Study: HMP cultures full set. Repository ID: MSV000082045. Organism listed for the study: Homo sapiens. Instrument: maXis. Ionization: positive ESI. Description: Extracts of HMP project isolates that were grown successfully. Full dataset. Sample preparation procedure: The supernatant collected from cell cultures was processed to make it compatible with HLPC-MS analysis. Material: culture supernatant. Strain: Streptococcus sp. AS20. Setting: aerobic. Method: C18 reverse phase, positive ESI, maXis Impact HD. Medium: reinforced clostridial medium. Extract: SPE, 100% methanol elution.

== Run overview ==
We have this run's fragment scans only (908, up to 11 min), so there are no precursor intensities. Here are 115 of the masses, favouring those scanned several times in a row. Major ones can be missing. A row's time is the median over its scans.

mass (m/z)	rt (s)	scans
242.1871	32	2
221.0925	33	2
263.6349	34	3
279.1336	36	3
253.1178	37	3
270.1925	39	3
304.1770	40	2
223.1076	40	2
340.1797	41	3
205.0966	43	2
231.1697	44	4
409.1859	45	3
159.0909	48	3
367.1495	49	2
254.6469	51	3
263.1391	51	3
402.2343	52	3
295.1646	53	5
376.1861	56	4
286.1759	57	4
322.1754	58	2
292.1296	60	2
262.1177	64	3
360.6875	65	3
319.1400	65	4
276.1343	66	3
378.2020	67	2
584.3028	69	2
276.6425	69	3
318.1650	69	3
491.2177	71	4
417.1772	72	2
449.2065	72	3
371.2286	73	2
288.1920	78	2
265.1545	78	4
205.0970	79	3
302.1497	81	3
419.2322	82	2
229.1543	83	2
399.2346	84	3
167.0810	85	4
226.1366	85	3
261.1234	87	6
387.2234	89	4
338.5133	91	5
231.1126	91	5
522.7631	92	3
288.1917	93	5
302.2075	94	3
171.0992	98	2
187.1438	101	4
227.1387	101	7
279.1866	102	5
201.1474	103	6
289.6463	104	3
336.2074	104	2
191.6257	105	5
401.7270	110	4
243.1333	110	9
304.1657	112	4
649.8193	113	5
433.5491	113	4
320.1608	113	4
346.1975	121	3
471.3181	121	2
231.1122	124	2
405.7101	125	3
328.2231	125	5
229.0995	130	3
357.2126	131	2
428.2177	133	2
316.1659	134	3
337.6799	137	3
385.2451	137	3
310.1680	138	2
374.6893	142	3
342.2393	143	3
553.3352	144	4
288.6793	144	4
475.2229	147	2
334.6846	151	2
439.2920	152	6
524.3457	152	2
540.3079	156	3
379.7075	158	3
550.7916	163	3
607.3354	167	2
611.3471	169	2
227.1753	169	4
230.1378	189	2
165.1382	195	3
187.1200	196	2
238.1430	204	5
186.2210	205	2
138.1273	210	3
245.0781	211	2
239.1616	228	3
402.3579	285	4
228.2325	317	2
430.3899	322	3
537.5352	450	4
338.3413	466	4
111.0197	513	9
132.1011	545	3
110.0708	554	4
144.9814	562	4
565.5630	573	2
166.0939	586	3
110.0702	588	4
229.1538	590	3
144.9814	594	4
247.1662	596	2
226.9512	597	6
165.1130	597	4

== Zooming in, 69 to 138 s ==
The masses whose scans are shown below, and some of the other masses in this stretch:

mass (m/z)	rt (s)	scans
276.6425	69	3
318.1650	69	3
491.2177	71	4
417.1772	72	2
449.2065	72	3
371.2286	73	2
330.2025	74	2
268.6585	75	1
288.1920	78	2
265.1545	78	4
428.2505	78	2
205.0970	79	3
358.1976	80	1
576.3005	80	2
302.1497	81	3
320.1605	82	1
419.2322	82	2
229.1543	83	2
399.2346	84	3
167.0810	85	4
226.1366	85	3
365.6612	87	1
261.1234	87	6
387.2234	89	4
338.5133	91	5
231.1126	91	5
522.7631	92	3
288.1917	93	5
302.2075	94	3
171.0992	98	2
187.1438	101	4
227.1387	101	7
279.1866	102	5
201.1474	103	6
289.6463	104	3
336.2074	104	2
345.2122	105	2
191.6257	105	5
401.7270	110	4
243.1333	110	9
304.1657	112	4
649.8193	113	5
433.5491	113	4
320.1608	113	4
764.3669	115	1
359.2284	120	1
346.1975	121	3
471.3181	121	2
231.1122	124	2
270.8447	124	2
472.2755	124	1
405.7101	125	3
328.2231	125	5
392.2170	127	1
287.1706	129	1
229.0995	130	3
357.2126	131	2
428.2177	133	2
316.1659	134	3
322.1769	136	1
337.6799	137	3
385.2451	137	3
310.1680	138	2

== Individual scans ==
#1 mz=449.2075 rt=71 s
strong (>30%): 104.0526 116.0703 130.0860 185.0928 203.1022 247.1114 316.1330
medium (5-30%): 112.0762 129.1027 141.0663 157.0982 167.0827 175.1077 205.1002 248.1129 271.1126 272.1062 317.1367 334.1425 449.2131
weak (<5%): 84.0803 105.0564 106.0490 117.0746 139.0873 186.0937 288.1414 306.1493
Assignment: Likely CSCCC(NC(=O)C(NC(=O)C(N)C(C)O)C(C)O)C(=O)N1CCCC1C(=O)O or a close isomer (C18H32N4O7S, [M+H]+). Confidence 0.78. Likely class: Carboxylic acids and derivatives.
Annotated peaks:
- 84.0803 C5H10N+
- 104.0526 C4H10NS+
- 106.0490 C3H8NO3+
- 112.0762 C6H10NO+
- 116.0703 C5H10NO2+
- 129.1027 C6H13N2O+
- 130.0860 C6H12NO2+
- 167.0827 C5H15N2O2S+
- 175.1077 C7H15N2O3+
- 185.0928 C11H11N3+•
- 203.1022 C8H15N2O4+
- 247.1114 C10H19N2O3S+
- 306.1493 C17H24NO2S+

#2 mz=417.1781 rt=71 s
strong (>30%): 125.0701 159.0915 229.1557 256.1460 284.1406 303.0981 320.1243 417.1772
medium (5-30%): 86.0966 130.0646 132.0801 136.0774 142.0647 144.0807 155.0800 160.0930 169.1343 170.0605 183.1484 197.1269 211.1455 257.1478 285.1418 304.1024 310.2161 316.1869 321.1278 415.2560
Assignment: Likely O=C(O)CC(NC(=O)C(Cc1c[nH]c2ccccc12)NC(=O)C1CCCN1)C(=O)O or a close isomer (C20H24N4O6, [M+H]+). Confidence 0.77.
Annotated peaks:
- 86.0966 C5H12N+
- 125.0701 C6H9N2O+
- 130.0646 C9H8N+
- 132.0801 C9H10N+
- 142.0647 C10H8N+
- 144.0807 C10H10N+
- 155.0800 C7H11N2O2+
- 159.0915 C10H11N2+
- 183.1484 C10H19N2O+
- 197.1269 C10H17N2O2+
- 211.1455 C16H19+
- 256.1460 C17H20O2+•
- 284.1406 C18H20O3+•
- 316.1869 C17H24N4O2+•
- 417.1772 precursor

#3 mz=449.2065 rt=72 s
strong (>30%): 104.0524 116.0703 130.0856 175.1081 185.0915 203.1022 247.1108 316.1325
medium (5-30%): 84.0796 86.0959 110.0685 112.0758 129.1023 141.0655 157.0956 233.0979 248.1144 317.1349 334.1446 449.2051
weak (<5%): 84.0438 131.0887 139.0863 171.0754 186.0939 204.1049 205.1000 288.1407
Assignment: Likely CSCCC(NC(=O)C(NC(=O)C(N)C(C)O)C(C)O)C(=O)N1CCCC1C(=O)O or a close isomer (C18H32N4O7S, [M+H]+). Confidence 0.78. Likely class: Carboxylic acids and derivatives.
Annotated peaks:
- 84.0796 C5H10N+
- 86.0959 C5H12N+
- 104.0524 C4H10NS+
- 112.0758 C6H10NO+
- 116.0703 C5H10NO2+
- 129.1023 C6H13N2O+
- 130.0856 C6H12NO2+
- 141.0655 C6H9N2O2+
- 157.0956 C7H13N2O2+
- 171.0754 C7H11N2O3+
- 175.1081 C10H13N3+•
- 185.0915 C8H13N2O3+
- 203.1022 C8H15N2O4+
- 233.0979 C14H17OS+
- 247.1108 C10H19N2O3S+
- 449.2051 precursor

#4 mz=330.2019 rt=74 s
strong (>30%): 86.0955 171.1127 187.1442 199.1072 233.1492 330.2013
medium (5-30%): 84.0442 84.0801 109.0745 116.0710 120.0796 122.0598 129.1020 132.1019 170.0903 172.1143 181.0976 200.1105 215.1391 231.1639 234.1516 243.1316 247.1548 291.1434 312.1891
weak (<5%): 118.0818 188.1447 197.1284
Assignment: C15H28N3O5+; most likely C15H27N3O5 as [M+H]+. No structure assigned. Confidence 0.96.
Annotated peaks:
- 84.0442 C4H6NO+
- 84.0801 C5H10N+
- 86.0955 C5H12N+
- 109.0745 C6H9N2+
- 116.0710 C5H10NO2+
- 122.0598 C7H8NO+
- 129.1020 C6H13N2O+
- 132.1019 C6H14NO2+ (C9H14N2O3 lost)
- 170.0903 C7H12N3O2+ (C8H16O3 lost)
- 171.1127 C8H15N2O2+ (C7H13NO3 lost)
- 187.1442 C9H19N2O2+ (C6H9NO3 lost)
- 197.1284 C10H17N2O2+ (C5H11NO3 lost)
- 199.1072 C9H15N2O3+ (C6H13NO2 lost)
- 215.1391 C10H19N2O3+ (C5H9NO2 lost)
- 233.1492 C10H21N2O4+ (C5H7NO lost)
- 243.1316 C11H19N2O4+ (C4H9NO lost)
- 312.1891 C15H26N3O4+ (H2O lost)
- 330.2013 precursor

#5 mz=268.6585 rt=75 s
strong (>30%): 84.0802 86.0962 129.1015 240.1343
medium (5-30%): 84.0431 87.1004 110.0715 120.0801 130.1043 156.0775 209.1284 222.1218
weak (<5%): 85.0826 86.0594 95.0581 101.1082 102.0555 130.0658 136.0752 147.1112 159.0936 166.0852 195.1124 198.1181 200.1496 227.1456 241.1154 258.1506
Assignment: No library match. No formula scored well.

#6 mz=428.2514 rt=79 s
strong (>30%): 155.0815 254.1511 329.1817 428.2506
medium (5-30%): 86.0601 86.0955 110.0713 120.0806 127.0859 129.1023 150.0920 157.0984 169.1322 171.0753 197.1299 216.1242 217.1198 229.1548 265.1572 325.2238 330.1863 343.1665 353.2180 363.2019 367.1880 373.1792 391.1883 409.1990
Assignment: Likely CC(C)C(N)C(=O)N1CCCC1C(=O)NCC(=O)NC(C(=O)NCC(=O)O)C(C)C or a close isomer (C19H33N5O6, [M+H]+). Confidence 0.71. Likely class: Polypeptides.
Annotated peaks:
- 86.0601 C4H8NO+
- 86.0955 C5H12N+
- 110.0713 C5H8N3+
- 127.0859 C6H11N2O+
- 129.1023 C6H13N2O+
- 155.0815 C7H11N2O2+
- 169.1322 C9H17N2O+
- 171.0753 C7H11N2O3+
- 197.1299 C15H17+
- 229.1548 C11H21N2O3+ (C8H13N3O3 lost)
- 254.1511 C17H20NO+
- 353.2180 C17H29N4O4+ (C2H5NO2 lost)
- 363.2019 C18H27N4O4+
- 428.2506 precursor

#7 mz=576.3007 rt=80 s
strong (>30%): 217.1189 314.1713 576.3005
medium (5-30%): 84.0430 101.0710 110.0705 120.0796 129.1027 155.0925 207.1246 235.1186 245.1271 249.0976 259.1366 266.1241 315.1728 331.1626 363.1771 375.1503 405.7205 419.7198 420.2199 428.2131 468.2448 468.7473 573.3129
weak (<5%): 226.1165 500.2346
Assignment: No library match. No formula scored well. Low-mass fragments fit 129.1027 C6H13N2O+, 101.0710 C4H9N2O+.

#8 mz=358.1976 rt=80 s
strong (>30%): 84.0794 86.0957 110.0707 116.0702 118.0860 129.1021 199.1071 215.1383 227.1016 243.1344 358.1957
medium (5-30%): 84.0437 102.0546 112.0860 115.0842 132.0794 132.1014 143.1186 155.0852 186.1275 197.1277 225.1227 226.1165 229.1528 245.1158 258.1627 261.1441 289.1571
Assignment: [M+H]+ of C16H27N3O6; a weak lead is Glu-Leu-Pro, CC(C)CC(NC(=O)C(N)CCC(=O)O)C(=O)N1CCCC1C(=O)O or something close to it. Confidence 0.50. Likely class: Carboxylic acids and derivatives.
Annotated peaks:
- 84.0437 C4H6NO+
- 84.0794 C5H10N+
- 86.0957 C5H12N+
- 102.0546 C4H8NO2+
- 110.0707 C5H8N3+
- 112.0860 C5H10N3+
- 116.0702 C5H10NO2+
- 118.0860 C5H12NO2+
- 129.1021 C6H13N2O+
- 132.0794 C9H10N+
- 132.1014 C6H14NO2+
- 155.0852 C12H11+
- 186.1275 C13H16N+
- 197.1277 C10H17N2O2+ (C6H11NO4 lost)
- 199.1071 C9H15N2O3+ (C7H13NO3 lost)
- 215.1383 C10H19N2O3+ (C6H9NO3 lost)
- 225.1227 C11H17N2O3+ (C5H11NO3 lost)
- 226.1165 C10H16N3O3+ (C6H12O3 lost)
- 227.1016 C10H15N2O4+ (C6H13NO2 lost)
- 229.1528 C11H21N2O3+ (C5H7NO3 lost)
- 243.1344 C14H17N3O+•
- 245.1158 C15H17O3+
- 261.1441 C11H21N2O5+ (C5H7NO lost)
- 358.1957 precursor
Candidates for C16H27N3O6 [M+H]+, with the chance of each:
- Glu-Leu-Pro, CC(C)CC(NC(=O)C(N)CCC(=O)O)C(=O)N1CCCC1C(=O)O 0.27
- Glu-Ile-Pro, CCC(C)C(NC(=O)C(N)CCC(=O)O)C(=O)N1CCCC1C(=O)O 0.12
- not listed 0.61

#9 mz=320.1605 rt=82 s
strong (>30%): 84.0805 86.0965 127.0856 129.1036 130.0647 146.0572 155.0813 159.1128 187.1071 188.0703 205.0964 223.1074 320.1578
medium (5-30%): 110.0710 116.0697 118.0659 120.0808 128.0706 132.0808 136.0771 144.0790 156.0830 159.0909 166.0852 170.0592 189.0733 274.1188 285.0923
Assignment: Best ion formula, uncertain: C16H22N3O4+. Confidence 0.63.
Annotated peaks:
- 84.0805 C5H10N+
- 86.0965 C5H12N+
- 110.0710 C5H8N3+
- 116.0697 C5H10NO2+
- 127.0856 C6H11N2O+ (C10H11NO3 lost)
- 128.0706 C6H10NO2+ (C10H12N2O2 lost)
- 130.0647 C9H8N+ (C7H14N2O4 lost)
- 132.0808 C9H10N+ (C7H12N2O4 lost)
- 144.0790 C10H10N+ (C6H12N2O4 lost)
- 155.0813 C7H11N2O2+ (C9H11NO2 lost)
- 159.0909 C10H11N2+ (C6H11NO4 lost)
- 159.1128 C7H15N2O2+ (C9H7NO2 lost)
- 166.0852 C9H12NO2+ (C7H10N2O2 lost)
- 170.0592 C11H8NO+ (C5H14N2O3 lost)
- 187.1071 C8H15N2O3+ (C8H7NO lost)
- 188.0703 C11H10NO2+ (C5H12N2O2 lost)
- 205.0964 C11H13N2O2+ (C5H9NO2 lost)
- 223.1074 C11H15N2O3+ (C5H7NO lost)
- 320.1578 precursor
Candidates, with the chance of each:
- 3-(1H-indol-3-yl)-2-(5-oxopentanoylamino)propanoic acid, O=CCCCC(=O)NC(Cc1c[nH]c2ccccc12)C(=O)O as [M+NH4]+ 0.14
- NC(CO)CCC(=O)NC(Cc1c[nH]c2ccccc12)C(=O)O as [M+H]+ 0.13
- not listed 0.73

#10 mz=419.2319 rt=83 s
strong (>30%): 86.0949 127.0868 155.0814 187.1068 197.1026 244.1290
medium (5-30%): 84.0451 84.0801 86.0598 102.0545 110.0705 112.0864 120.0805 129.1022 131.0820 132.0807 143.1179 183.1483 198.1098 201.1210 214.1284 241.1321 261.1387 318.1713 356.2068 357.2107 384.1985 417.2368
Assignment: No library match. No formula scored well. Low-mass fragments fit 143.1179 C7H15N2O+, 132.0807 C9H10N+, 129.1022 C6H13N2O+, 127.0868 C6H11N2O+, 102.0545 C4H8NO2+, 86.0949 C5H12N+, 86.0598 C4H8NO+, 84.0801 C5H10N+, 84.0451 C4H6NO+. Possible markers: 86.0949 (leucine or isoleucine immonium), 84.0801 (lysine or pipecolate immonium).

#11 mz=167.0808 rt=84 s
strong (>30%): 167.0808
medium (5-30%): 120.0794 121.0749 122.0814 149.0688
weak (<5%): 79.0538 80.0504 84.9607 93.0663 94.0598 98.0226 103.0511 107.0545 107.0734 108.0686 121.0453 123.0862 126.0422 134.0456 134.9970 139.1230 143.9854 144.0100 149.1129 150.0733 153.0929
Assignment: C8H11N2O2+; most likely C8H10N2O2 as [M+H]+. No structure assigned. Confidence 0.98.
Annotated peaks:
- 121.0749 C7H9N2+ (CH2O2 lost)
- 149.0688 C8H9N2O+ (H2O lost)
- 167.0808 precursor

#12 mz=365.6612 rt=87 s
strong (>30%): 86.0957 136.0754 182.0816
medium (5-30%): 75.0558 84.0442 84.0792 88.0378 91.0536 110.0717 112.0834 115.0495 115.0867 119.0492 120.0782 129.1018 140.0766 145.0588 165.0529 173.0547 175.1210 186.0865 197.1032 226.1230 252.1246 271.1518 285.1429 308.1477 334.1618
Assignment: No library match. No formula scored well. Low-mass fragments fit 145.0588 C5H9N2O3+, 136.0754 C8H10NO+, 115.0867 C5H11N2O+, 91.0536 C7H7+, 88.0378 C3H6NO2+, 86.0957 C5H12N+, 84.0792 C5H10N+, 84.0442 C4H6NO+, 75.0558 C2H7N2O+. Possible markers: 136.0754 (tyrosine immonium), 86.0957 (leucine or isoleucine immonium), 84.0792 (lysine or pipecolate immonium).

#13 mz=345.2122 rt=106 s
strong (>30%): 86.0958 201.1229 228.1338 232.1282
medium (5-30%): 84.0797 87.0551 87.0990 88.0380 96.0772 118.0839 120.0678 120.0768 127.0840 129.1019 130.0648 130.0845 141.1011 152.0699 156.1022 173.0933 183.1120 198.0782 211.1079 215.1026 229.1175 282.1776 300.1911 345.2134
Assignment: C15H29N4O5+; most likely C15H28N4O5 as [M+H]+. No structure assigned. Confidence 0.93.
Annotated peaks:
- 84.0797 C5H10N+
- 86.0958 C5H12N+
- 87.0551 C3H7N2O+
- 88.0380 C3H6NO2+
- 129.1019 C6H13N2O+
- 130.0648 C9H8N+
- 130.0845 C6H12NO2+
- 141.1011 C7H13N2O+
- 152.0699 C8H10NO2+ (C7H19N3O3 lost)
- 156.1022 C8H14NO2+ (C7H15N3O3 lost)
- 173.0933 C10H11N3+•
- 183.1120 C9H15N2O2+ (C6H14N2O3 lost)
- 201.1229 C9H17N2O3+ (C6H12N2O2 lost)
- 211.1079 C10H15N2O3+ (C5H14N2O2 lost)
- 215.1026 C9H15N2O4+ (C6H14N2O lost)
- 228.1338 C10H18N3O3+ (C5H11NO2 lost)
- 229.1175 C10H17N2O4+ (C5H12N2O lost)
- 232.1282 C9H18N3O4+ (C6H11NO lost)
- 282.1776 C14H24N3O3+ (CH5NO2 lost)
- 300.1911 C14H26N3O4+ (CH3NO lost)
- 345.2134 precursor

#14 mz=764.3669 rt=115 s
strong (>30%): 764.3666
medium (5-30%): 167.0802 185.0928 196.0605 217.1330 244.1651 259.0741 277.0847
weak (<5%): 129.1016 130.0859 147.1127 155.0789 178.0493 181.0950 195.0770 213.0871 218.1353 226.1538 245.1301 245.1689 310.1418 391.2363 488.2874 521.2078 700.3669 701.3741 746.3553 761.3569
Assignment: C35H54N7O10S+; most likely C35H53N7O10S as [M+H]+. No structure assigned. Confidence 0.93. Likely class: Polypeptides.
Annotated peaks:
- 129.1016 C6H13N2O+
- 130.0859 C6H12NO2+
- 147.1127 C6H15N2O2+
- 167.0802 C8H11N2O2+
- 181.0950 C9H13N2O2+
- 185.0928 C11H11N3+•
- 217.1330 C13H17N2O+
- 226.1538 C11H20N3O2+
- 244.1651 C11H22N3O3+
- 521.2078 C25H33N2O10+
- 746.3553 C35H52N7O9S+ (H2O lost)
- 764.3666 precursor
Candidates for C35H53N7O10S [M+H]+, with the chance of each:
- CS(=O)CCC(NC(=O)C(N)CCC(=O)O)C(=O)N1CCCC1C(=O)NC(Cc1ccccc1)C(=O)N1CCCC1C(=O)NC(CCCCN)C(=O)O (in silico) 0.23
- not listed 0.77

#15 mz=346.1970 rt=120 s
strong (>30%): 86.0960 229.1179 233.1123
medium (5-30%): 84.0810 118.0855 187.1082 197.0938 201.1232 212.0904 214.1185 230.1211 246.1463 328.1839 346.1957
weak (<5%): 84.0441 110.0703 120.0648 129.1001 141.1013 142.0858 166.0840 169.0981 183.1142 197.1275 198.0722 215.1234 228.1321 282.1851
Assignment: C15H28N3O6+; most likely C15H27N3O6 as [M+H]+. No structure assigned. Confidence 0.94.
Annotated peaks:
- 84.0441 C4H6NO+
- 84.0810 C5H10N+
- 86.0960 C5H12N+
- 110.0703 C5H8N3+
- 118.0855 C5H12NO2+
- 141.1013 C7H13N2O+
- 142.0858 C7H12NO2+
- 187.1082 C11H13N3+•
- 197.0938 C14H13O+
- 198.0722 C4H12N3O6+ (C11H16 lost)
- 201.1232 C9H17N2O3+ (C6H11NO3 lost)
- 212.0904 C10H14NO4+ (C5H14N2O2 lost)
- 228.1321 C10H18N3O3+ (C5H10O3 lost)
- 229.1179 C10H17N2O4+ (C5H11NO2 lost)
- 233.1123 C9H17N2O5+ (C6H11NO lost)
- 328.1839 C15H26N3O5+ (H2O lost)
- 346.1957 precursor
Candidates for C15H27N3O6 [M+H]+, with the chance of each:
- Leu-Asp-Val, CC(C)CC(N)C(=O)NC(CC(=O)O)C(=O)NC(C(=O)O)C(C)C 0.21
- Ile-Asp-Val, CCC(C)C(N)C(=O)NC(CC(=O)O)C(=O)NC(C(=O)O)C(C)C 0.04
- not listed 0.75

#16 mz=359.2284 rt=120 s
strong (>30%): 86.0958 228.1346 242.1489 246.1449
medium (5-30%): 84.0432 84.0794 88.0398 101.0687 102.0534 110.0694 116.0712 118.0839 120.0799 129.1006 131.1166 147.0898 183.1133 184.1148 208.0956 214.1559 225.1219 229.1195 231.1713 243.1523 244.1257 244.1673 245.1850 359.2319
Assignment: C16H31N4O5+; most likely C16H30N4O5 as [M+H]+. No structure assigned. Confidence 0.94. Likely class: Carboxylic acids and derivatives.
Annotated peaks:
- 84.0432 C4H6NO+
- 84.0794 C5H10N+
- 86.0958 C5H12N+
- 88.0398 C3H6NO2+
- 102.0534 C4H8NO2+
- 110.0694 C5H8N3+
- 129.1006 C6H13N2O+
- 131.1166 C6H15N2O+
- 147.0898 C9H11N2+
- 225.1219 C11H17N2O3+ (C5H14N2O2 lost)
- 242.1489 C11H20N3O3+ (C5H11NO2 lost)
- 245.1850 C12H25N2O3+ (C4H6N2O2 lost)
Candidates for C16H30N4O5 [M+H]+, with the chance of each:
- Ile-Gln-Val, CCC(C)C(N)C(=O)NC(CCC(N)=O)C(=O)NC(C(=O)O)C(C)C 0.18
- Leu-Gln-Val, CC(C)CC(N)C(=O)NC(CCC(N)=O)C(=O)NC(C(=O)O)C(C)C 0.11
- not listed 0.71

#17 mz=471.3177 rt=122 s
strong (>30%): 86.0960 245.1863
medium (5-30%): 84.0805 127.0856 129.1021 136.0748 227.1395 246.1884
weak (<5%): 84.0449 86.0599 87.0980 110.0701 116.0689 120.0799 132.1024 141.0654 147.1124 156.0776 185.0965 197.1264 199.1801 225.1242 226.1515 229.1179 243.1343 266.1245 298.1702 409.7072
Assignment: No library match. No formula scored well. Low-mass fragments fit 129.1021 C6H13N2O+, 86.0960 C5H12N+, 84.0805 C5H10N+. Possible markers: 86.0960 (leucine or isoleucine immonium).

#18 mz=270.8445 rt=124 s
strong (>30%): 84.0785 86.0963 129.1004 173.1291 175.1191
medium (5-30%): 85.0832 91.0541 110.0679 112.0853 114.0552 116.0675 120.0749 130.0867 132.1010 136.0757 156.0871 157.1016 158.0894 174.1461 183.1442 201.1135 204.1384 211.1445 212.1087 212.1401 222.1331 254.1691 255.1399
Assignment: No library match. No formula scored well.

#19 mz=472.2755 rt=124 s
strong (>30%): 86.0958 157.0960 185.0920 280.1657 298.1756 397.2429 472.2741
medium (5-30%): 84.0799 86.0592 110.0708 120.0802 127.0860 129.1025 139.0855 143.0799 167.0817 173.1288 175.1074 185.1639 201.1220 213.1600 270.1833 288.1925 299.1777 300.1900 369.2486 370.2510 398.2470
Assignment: C21H38N5O7+; most likely C21H37N5O7 as [M+H]+. No structure assigned. Confidence 0.93.
Annotated peaks:
- 84.0799 C5H10N+
- 86.0592 C4H8NO+
- 86.0958 C5H12N+
- 110.0708 C5H8N3+
- 127.0860 C6H11N2O+
- 129.1025 C6H13N2O+
- 139.0855 C7H11N2O+
- 143.0799 C6H11N2O2+
- 157.0960 C7H13N2O2+
- 167.0817 C8H11N2O2+
- 175.1074 C7H15N2O3+
- 185.0920 C8H13N2O3+
- 185.1639 C10H21N2O+
- 201.1220 C9H17N2O3+
- 213.1600 C11H21N2O2+
- 270.1833 C18H24NO+
- 300.1900 C14H26N3O4+ (C7H12N2O3 lost)
- 369.2486 C18H33N4O4+ (C3H5NO3 lost)
- 397.2429 C19H33N4O5+ (C2H5NO2 lost)
- 472.2741 precursor

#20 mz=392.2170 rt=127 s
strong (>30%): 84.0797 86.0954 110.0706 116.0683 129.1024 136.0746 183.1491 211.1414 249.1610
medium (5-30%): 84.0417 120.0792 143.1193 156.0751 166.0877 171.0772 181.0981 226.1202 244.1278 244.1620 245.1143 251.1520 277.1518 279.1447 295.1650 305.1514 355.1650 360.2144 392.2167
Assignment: C20H30N3O5+; most likely C20H29N3O5 as [M+H]+. No structure assigned. Confidence 0.94.
Annotated peaks:
- 84.0797 C5H10N+
- 86.0954 C5H12N+
- 110.0706 C5H8N3+
- 129.1024 C6H13N2O+
- 136.0746 C8H10NO+
- 156.0751 C6H10N3O2+
- 183.1491 C10H19N2O+
- 211.1414 C11H19N2O2+ (C9H11NO3 lost)
- 226.1202 C15H16NO+ (C5H14N2O4 lost)
- 244.1278 C10H18N3O4+ (C10H12O lost)
- 249.1610 C19H21+
- 251.1520 C17H19N2+
- 277.1518 C15H21N2O3+ (C5H9NO2 lost)
- 279.1447 C15H21NO4+•
- 295.1650 C15H23N2O4+ (C5H7NO lost)
- 305.1514 C19H19N3O+•
- 392.2167 precursor
Candidates for C20H29N3O5 [M+H]+, with the chance of each:
- Leu-Tyr-Pro, CC(C)CC(N)C(=O)NC(Cc1ccc(O)cc1)C(=O)N1CCCC1C(=O)O 0.10
- Ile-Tyr-Pro, CCC(C)C(N)C(=O)NC(Cc1ccc(O)cc1)C(=O)N1CCCC1C(=O)O 0.04
- not listed 0.86

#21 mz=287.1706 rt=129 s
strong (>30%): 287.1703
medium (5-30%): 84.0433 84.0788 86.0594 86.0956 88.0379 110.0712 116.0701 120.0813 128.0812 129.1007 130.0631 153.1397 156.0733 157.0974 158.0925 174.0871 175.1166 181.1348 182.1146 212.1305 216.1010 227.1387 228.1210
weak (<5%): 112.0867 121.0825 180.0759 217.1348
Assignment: C12H23N4O4+; most likely C12H22N4O4 as [M+H]+. No structure assigned. Confidence 0.85. Likely class: Carboxylic acids and derivatives.
Annotated peaks:
- 84.0433 C4H6NO+
- 86.0594 C4H8NO+
- 86.0956 C5H12N+
- 88.0379 C3H6NO2+ (C9H17N3O2 lost)
- 110.0712 C5H8N3+ (C7H15NO4 lost)
- 112.0867 C5H10N3+ (C7H13NO4 lost)
- 116.0701 C5H10NO2+ (C7H13N3O2 lost)
- 128.0812 C5H10N3O+ (C7H13NO3 lost)
- 129.1007 C6H13N2O+ (C6H10N2O3 lost)
- 130.0631 C9H8N+
- 157.0974 C7H13N2O2+ (C5H10N2O2 lost)
- 174.0871 C6H12N3O3+ (C6H11NO lost)
- 175.1166 C6H15N4O2+ (C6H8O2 lost)
- 180.0759 C10H12O3+•
- 182.1146 C8H14N4O+•
- 227.1387 C11H19N2O3+ (CH4N2O lost)
- 228.1210 C11H18NO4+ (CH5N3 lost)
- 287.1703 precursor

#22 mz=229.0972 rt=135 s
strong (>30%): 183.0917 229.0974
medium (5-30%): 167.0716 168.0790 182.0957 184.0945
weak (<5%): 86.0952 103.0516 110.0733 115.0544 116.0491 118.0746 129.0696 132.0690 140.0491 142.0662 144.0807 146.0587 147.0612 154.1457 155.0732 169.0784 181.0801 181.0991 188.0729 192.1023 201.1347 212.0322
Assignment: C13H13N2O2+; most likely C13H12N2O2 as [M+H]+. No structure assigned. Confidence 0.88.
Annotated peaks:
- 115.0544 C9H7+ (C4H6N2O2 lost)
- 167.0716 C12H9N+•
- 168.0790 C12H10N+ (CH3NO2 lost)
- 183.0917 C12H11N2+ (CH2O2 lost)
- 229.0974 precursor

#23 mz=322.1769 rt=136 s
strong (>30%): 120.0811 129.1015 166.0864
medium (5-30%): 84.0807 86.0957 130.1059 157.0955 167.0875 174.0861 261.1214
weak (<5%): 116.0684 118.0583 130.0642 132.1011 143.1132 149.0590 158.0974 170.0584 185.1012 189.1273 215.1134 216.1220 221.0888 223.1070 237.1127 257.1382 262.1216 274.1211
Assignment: C16H24N3O4+; most likely C16H23N3O4 as [M+H]+. No structure assigned. Confidence 0.96.
Annotated peaks:
- 84.0807 C5H10N+
- 86.0957 C5H12N+
- 129.1015 C6H13N2O+ (C10H11NO3 lost)
- 157.0955 C7H13N2O2+ (C9H11NO2 lost)
- 166.0864 C9H12NO2+ (C7H12N2O2 lost)
- 174.0861 C6H12N3O3+ (C10H12O lost)
- 223.1070 C11H15N2O3+ (C5H9NO lost)
- 261.1214 C14H17N2O3+ (C2H7NO lost)

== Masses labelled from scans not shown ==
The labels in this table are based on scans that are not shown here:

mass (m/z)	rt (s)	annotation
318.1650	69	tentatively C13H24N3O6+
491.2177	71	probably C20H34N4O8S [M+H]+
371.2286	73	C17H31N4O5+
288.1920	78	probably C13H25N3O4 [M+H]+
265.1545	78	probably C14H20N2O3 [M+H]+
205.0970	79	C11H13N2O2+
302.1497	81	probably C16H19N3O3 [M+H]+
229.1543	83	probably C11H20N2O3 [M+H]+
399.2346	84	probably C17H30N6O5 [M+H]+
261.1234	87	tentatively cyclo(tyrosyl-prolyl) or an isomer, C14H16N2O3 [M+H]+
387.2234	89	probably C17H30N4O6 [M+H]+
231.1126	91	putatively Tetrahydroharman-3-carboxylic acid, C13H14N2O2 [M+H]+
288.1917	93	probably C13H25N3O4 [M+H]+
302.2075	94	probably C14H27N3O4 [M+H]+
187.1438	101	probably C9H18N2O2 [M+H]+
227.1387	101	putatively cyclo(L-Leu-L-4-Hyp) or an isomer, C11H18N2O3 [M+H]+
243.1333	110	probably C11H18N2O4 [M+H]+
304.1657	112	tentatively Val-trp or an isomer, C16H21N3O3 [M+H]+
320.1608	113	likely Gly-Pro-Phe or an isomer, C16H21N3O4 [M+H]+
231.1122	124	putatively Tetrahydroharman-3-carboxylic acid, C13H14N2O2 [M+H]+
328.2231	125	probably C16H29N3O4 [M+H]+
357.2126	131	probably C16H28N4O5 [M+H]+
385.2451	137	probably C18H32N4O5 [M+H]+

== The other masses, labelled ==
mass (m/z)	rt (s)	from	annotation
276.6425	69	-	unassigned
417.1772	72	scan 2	likely O=C(O)CC(NC(=O)C(Cc1c[nH]c2ccccc12)NC(=O)C1CCCN1)C(=O)O or an isomer, C20H24N4O6 [M+H]+
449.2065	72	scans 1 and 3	likely CSCCC(NC(=O)C(NC(=O)C(N)C(C)O)C(C)O)C(=O)N1CCCC1C(=O)O or an isomer, C18H32N4O7S [M+H]+
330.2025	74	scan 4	probably C15H27N3O5 [M+H]+
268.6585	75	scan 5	unassigned
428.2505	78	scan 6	likely CC(C)C(N)C(=O)N1CCCC1C(=O)NCC(=O)NC(C(=O)NCC(=O)O)C(C)C or an isomer, C19H33N5O6 [M+H]+
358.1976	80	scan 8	tentatively Glu-Leu-Pro or an isomer, C16H27N3O6 [M+H]+
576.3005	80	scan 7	unassigned
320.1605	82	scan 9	tentatively C16H22N3O4+
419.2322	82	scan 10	unassigned
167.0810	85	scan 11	probably C8H10N2O2 [M+H]+
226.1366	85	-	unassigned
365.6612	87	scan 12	unassigned
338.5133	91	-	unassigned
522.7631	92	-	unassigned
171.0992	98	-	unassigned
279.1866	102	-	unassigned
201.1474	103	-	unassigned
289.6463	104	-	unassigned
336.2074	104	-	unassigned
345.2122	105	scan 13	probably C15H28N4O5 [M+H]+
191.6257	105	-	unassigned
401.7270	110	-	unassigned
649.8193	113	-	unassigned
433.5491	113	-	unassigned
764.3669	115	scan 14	probably C35H53N7O10S [M+H]+
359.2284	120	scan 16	probably C16H30N4O5 [M+H]+
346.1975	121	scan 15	probably C15H27N3O6 [M+H]+
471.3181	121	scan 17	unassigned
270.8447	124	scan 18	unassigned
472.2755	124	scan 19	probably C21H37N5O7 [M+H]+
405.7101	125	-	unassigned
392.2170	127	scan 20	probably C20H29N3O5 [M+H]+
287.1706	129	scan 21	probably C12H22N4O4 [M+H]+
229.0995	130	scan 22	probably C13H12N2O2 [M+H]+
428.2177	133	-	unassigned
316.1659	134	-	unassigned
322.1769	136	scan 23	probably C16H23N3O4 [M+H]+
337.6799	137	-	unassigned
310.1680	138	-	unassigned